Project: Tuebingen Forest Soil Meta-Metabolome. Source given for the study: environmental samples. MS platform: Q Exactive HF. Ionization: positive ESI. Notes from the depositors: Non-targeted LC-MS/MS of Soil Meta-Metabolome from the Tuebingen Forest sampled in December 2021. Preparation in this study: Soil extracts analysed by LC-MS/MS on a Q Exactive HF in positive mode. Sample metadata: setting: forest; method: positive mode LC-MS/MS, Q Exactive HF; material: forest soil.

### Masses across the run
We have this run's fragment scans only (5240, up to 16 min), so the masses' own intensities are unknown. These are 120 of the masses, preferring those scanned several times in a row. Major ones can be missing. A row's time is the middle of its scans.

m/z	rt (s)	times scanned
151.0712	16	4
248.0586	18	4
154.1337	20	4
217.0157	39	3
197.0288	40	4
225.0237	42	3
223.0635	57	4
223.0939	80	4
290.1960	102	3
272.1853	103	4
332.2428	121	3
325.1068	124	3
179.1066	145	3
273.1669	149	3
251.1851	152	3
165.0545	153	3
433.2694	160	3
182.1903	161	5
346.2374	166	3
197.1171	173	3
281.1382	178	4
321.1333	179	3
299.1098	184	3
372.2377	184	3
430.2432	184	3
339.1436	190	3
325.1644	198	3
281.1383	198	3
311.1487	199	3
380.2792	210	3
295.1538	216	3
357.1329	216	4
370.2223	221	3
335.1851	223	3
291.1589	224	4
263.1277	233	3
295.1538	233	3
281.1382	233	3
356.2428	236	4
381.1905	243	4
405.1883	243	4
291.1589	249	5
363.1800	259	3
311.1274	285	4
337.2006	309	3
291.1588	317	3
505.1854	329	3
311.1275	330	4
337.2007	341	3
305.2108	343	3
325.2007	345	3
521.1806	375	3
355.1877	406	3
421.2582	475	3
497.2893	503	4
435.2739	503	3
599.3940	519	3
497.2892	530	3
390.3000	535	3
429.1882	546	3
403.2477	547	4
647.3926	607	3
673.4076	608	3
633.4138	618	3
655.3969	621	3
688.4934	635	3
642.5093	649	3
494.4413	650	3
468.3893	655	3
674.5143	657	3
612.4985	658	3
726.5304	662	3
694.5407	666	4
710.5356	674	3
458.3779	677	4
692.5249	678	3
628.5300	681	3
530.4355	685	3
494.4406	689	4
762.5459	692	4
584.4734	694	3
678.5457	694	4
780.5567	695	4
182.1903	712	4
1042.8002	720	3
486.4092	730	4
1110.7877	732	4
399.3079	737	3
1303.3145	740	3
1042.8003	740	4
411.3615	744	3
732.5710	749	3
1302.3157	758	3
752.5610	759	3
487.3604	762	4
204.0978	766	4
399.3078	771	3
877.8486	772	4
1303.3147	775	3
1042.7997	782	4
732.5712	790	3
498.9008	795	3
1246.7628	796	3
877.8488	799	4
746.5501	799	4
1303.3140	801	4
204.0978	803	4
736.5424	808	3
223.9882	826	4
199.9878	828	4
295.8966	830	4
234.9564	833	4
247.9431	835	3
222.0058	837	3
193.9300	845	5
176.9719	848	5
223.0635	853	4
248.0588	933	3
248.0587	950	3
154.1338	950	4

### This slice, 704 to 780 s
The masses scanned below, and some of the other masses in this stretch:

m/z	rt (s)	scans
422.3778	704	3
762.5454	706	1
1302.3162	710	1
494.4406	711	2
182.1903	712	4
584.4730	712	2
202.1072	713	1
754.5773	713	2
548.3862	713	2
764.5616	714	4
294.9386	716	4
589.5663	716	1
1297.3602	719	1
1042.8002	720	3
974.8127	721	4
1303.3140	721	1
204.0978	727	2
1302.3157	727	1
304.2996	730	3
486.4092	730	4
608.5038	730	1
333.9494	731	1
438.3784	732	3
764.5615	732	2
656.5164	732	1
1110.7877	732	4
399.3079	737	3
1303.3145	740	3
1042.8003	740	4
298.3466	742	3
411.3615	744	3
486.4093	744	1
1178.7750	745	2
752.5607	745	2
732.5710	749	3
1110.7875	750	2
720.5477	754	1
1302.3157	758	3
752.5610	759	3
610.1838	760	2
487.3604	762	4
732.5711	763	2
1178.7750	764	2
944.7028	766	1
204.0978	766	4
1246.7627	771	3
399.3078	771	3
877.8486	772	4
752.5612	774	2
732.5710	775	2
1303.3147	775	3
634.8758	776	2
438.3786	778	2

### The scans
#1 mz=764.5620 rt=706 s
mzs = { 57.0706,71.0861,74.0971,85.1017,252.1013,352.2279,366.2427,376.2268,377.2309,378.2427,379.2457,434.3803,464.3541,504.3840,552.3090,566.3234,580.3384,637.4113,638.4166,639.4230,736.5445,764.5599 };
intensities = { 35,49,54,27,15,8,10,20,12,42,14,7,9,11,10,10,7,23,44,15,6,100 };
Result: By mass alone: 85.1017 C6H13+.

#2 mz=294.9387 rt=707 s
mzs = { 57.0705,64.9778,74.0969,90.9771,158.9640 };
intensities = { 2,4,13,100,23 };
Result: Likely salt cluster ion.

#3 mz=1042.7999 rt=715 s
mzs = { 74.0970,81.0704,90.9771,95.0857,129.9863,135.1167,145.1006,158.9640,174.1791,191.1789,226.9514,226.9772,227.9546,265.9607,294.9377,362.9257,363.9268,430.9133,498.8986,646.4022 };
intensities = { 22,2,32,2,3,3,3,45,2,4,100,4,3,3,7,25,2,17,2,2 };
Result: Likely salt cluster ion.

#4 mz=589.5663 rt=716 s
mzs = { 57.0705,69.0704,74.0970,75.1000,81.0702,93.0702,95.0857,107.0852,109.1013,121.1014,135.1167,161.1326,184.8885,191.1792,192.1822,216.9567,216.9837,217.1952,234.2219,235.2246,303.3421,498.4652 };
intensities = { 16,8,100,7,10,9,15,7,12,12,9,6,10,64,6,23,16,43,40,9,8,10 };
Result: By mass alone: 161.1326 C12H17+, 109.1013 C8H13+, 107.0852 C8H11+, 95.0857 C7H11+, 93.0702 C7H9+, 81.0702 C6H9+, 69.0704 C5H9+.

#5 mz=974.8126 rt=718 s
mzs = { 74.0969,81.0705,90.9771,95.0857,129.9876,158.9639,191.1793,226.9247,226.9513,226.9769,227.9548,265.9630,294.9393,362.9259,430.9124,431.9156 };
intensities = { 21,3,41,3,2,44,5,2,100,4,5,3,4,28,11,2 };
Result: Likely salt cluster ion.

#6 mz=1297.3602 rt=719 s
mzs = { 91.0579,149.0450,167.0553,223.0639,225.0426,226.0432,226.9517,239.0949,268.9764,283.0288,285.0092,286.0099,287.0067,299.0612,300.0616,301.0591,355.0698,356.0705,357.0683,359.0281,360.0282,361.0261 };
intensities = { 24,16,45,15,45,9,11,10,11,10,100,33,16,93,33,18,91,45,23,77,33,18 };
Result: Likely siloxane background ion.

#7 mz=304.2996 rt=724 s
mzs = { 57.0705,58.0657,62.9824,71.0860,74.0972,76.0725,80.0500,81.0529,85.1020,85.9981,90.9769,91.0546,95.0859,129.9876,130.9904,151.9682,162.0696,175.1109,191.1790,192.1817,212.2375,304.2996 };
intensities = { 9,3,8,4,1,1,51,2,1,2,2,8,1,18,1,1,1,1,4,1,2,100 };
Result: [M]+ of C21H38N: Cetylpyridinium, CCCCCCCCCCCCCCCC[n+]1ccccc1, or an isomer much like it. Class: Pyridines and derivatives.
Peaks:
304.2996 precursor
191.1790 C14H23+
91.0546 C7H7+
80.0500 C5H6N+
71.0860 C5H11+
58.0657 C3H8N+
57.0705 C4H9+

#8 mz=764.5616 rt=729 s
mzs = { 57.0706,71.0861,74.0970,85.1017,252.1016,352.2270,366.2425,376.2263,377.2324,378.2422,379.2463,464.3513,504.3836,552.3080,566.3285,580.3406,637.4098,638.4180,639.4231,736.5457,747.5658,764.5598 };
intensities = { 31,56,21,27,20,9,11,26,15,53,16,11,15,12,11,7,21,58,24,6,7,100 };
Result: By mass alone: 85.1017 C6H13+.

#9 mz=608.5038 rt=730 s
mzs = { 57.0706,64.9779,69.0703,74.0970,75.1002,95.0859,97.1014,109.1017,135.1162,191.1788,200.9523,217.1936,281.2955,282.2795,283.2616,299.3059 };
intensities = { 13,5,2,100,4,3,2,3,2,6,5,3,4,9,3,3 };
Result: Composition C40H66NO3+; not identified further. This scan alone may not settle the call.
Peaks:
282.2795 C18H36NO+
191.1788 C14H23+
57.0706 C4H9+

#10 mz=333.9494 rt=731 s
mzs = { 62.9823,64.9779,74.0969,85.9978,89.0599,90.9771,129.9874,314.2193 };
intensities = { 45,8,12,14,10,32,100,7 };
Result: Likely inorganic or metal-containing ion.

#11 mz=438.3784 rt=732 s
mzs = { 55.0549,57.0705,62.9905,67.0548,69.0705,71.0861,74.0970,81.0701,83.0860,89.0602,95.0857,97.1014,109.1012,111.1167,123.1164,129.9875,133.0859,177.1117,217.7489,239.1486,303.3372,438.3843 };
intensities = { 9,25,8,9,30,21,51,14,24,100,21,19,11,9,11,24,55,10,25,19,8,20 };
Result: Composition C23H52NO6+; not identified further. Class: Organooxygen compounds. This scan alone may not settle the call.
Peaks:
438.3843 precursor
239.1486 C10H23O6+
123.1164 C9H15+
111.1167 C8H15+
109.1012 C8H13+
97.1014 C7H13+
95.0857 C7H11+
83.0860 C6H11+
81.0701 C6H9+
71.0861 C5H11+
69.0705 C5H9+
67.0548 C5H7+
57.0705 C4H9+
55.0549 C4H7+

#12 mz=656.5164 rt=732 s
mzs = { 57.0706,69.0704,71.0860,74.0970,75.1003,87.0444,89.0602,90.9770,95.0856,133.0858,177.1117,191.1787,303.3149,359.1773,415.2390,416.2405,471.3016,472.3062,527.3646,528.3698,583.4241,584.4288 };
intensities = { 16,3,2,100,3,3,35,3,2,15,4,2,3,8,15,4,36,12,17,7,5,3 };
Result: By mass alone: 89.0602 C4H9O2+. Often a marker: 89.0602 (polyethylene glycol unit); isomers are possible.

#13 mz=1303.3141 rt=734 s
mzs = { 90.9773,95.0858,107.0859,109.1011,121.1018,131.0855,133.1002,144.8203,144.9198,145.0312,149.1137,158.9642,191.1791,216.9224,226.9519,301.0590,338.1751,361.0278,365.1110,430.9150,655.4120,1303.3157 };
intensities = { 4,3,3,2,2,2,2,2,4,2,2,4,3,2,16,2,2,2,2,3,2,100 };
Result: By mass alone: 109.1011 C8H13+, 107.0859 C8H11+, 95.0858 C7H11+.

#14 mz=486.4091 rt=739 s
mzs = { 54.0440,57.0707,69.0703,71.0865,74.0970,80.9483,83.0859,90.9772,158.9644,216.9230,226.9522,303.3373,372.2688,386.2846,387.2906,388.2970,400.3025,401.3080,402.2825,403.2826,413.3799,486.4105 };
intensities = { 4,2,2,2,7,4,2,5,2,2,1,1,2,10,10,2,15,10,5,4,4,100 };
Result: By mass alone: 83.0859 C6H11+, 69.0703 C5H9+.

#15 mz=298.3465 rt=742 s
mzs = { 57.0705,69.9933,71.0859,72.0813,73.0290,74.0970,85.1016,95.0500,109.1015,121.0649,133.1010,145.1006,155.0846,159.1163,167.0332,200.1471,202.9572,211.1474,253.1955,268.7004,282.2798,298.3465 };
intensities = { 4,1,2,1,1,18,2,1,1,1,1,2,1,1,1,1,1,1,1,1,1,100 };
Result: Composition C20H44N+; not identified further. Class: Organonitrogen compounds.
Peaks:
298.3465 precursor
85.1016 C6H13+
74.0970 C4H12N+
72.0813 C4H10N+
71.0859 C5H11+
57.0705 C4H9+

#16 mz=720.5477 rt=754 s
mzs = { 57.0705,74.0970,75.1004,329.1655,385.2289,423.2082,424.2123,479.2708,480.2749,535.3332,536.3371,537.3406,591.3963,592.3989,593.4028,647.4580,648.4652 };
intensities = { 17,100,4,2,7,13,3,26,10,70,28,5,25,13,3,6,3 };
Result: Ion formula probably C46H75NO3P+.
Peaks:
647.4580 C42H64O3P+ loss of C4H11N
591.3963 C38H56O3P+
535.3332 C34H48O3P+
479.2708 C30H40O3P+
423.2082 C26H32O3P+
57.0705 C4H9+

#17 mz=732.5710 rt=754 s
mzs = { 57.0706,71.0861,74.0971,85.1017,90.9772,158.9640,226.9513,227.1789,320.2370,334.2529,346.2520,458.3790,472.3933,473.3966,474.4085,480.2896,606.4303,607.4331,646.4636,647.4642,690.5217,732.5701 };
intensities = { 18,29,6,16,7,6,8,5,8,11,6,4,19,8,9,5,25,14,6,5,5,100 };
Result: Ion formula probably C51H74NO2+.
Peaks:
732.5701 precursor
646.4636 C45H60NO2+ loss of C6H14
606.4303 C42H56NO2+
480.2896 C33H38NO2+
472.3933 C34H50N+
458.3790 C33H48N+
334.2529 C24H32N+
320.2370 C23H30N+
227.1789 C17H23+
85.1017 C6H13+
74.0971 C4H12N+
71.0861 C5H11+
57.0706 C4H9+

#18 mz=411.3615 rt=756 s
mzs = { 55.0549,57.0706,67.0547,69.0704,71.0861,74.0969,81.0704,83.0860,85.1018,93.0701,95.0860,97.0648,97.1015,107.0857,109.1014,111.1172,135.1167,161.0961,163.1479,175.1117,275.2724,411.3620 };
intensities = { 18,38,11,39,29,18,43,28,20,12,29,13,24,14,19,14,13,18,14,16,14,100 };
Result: Ion formula probably C29H47O+.
Peaks:
411.3620 precursor
175.1117 C12H15O+
163.1479 C12H19+
161.0961 C11H13O+
111.1172 C8H15+
109.1014 C8H13+
107.0857 C8H11+
97.1015 C7H13+
97.0648 C6H9O+
95.0860 C7H11+
93.0701 C7H9+
85.1018 C6H13+
83.0860 C6H11+
81.0704 C6H9+
71.0861 C5H11+
69.0704 C5H9+
67.0547 C5H7+
57.0706 C4H9+
55.0549 C4H7+

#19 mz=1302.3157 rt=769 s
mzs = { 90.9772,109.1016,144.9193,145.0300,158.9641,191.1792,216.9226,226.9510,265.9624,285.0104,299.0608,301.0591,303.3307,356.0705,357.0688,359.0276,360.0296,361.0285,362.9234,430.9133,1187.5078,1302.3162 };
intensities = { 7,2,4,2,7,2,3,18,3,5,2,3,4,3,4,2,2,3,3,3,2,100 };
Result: By mass alone: 109.1016 C8H13+.

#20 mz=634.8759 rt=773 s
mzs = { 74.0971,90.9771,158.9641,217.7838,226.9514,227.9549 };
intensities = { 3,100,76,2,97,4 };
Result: Likely salt cluster ion.

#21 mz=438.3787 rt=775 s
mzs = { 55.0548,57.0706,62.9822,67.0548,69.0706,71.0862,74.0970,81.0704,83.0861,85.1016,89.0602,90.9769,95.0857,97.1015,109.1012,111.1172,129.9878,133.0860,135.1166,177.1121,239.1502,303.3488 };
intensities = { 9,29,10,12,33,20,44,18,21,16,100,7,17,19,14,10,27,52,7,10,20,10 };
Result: Composition C23H52NO6+; not identified further. Class: Organooxygen compounds. This scan alone may not settle the call.
Peaks:
111.1172 C8H15+
109.1012 C8H13+
97.1015 C7H13+
95.0857 C7H11+
85.1016 C6H13+
83.0861 C6H11+
81.0704 C6H9+
71.0862 C5H11+
69.0706 C5H9+
67.0548 C5H7+
57.0706 C4H9+
55.0548 C4H7+

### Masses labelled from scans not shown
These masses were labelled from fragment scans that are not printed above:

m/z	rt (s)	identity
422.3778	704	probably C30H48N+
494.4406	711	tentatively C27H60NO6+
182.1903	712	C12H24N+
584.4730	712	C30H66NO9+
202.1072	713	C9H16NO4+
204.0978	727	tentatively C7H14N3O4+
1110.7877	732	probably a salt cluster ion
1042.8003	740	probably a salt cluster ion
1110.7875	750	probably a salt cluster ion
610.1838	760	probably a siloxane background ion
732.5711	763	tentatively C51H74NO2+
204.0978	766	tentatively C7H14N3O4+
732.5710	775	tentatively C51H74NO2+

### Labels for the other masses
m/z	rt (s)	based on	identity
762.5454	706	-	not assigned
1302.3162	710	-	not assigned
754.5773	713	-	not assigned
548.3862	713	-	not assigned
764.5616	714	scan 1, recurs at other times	not assigned (perhaps background, or a peak's tail)
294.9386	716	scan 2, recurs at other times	probably a salt cluster ion (perhaps background, or a peak's tail)
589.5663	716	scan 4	not assigned
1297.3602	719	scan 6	probably a siloxane background ion
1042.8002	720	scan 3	probably a salt cluster ion
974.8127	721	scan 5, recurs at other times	probably a salt cluster ion (perhaps background, or a peak's tail)
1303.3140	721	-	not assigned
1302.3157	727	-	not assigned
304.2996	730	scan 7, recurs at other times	Cetylpyridinium or an isomer, C21H38N [M]+, usually a lab contaminant (perhaps background, or a peak's tail)
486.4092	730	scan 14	not assigned
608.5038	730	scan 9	probably C40H66NO3+
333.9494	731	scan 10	probably an inorganic or metal-containing ion
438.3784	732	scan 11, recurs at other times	probably C23H52NO6+ (perhaps background, or a peak's tail)
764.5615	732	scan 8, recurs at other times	not assigned (perhaps background, or a peak's tail)
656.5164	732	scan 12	not assigned
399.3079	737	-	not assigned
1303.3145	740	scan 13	not assigned
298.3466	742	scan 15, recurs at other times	C20H44N+ (perhaps background, or a peak's tail)
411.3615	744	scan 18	tentatively C29H47O+
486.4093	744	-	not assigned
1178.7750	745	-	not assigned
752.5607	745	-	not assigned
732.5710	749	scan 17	tentatively C51H74NO2+
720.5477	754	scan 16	tentatively C46H75NO3P+
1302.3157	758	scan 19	not assigned
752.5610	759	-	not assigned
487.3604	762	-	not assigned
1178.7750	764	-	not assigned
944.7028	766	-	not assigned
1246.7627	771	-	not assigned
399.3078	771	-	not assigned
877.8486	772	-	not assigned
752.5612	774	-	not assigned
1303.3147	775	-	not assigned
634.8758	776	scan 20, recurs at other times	probably a salt cluster ion (perhaps background, or a peak's tail)
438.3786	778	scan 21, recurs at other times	probably C23H52NO6+ (perhaps background, or a peak's tail)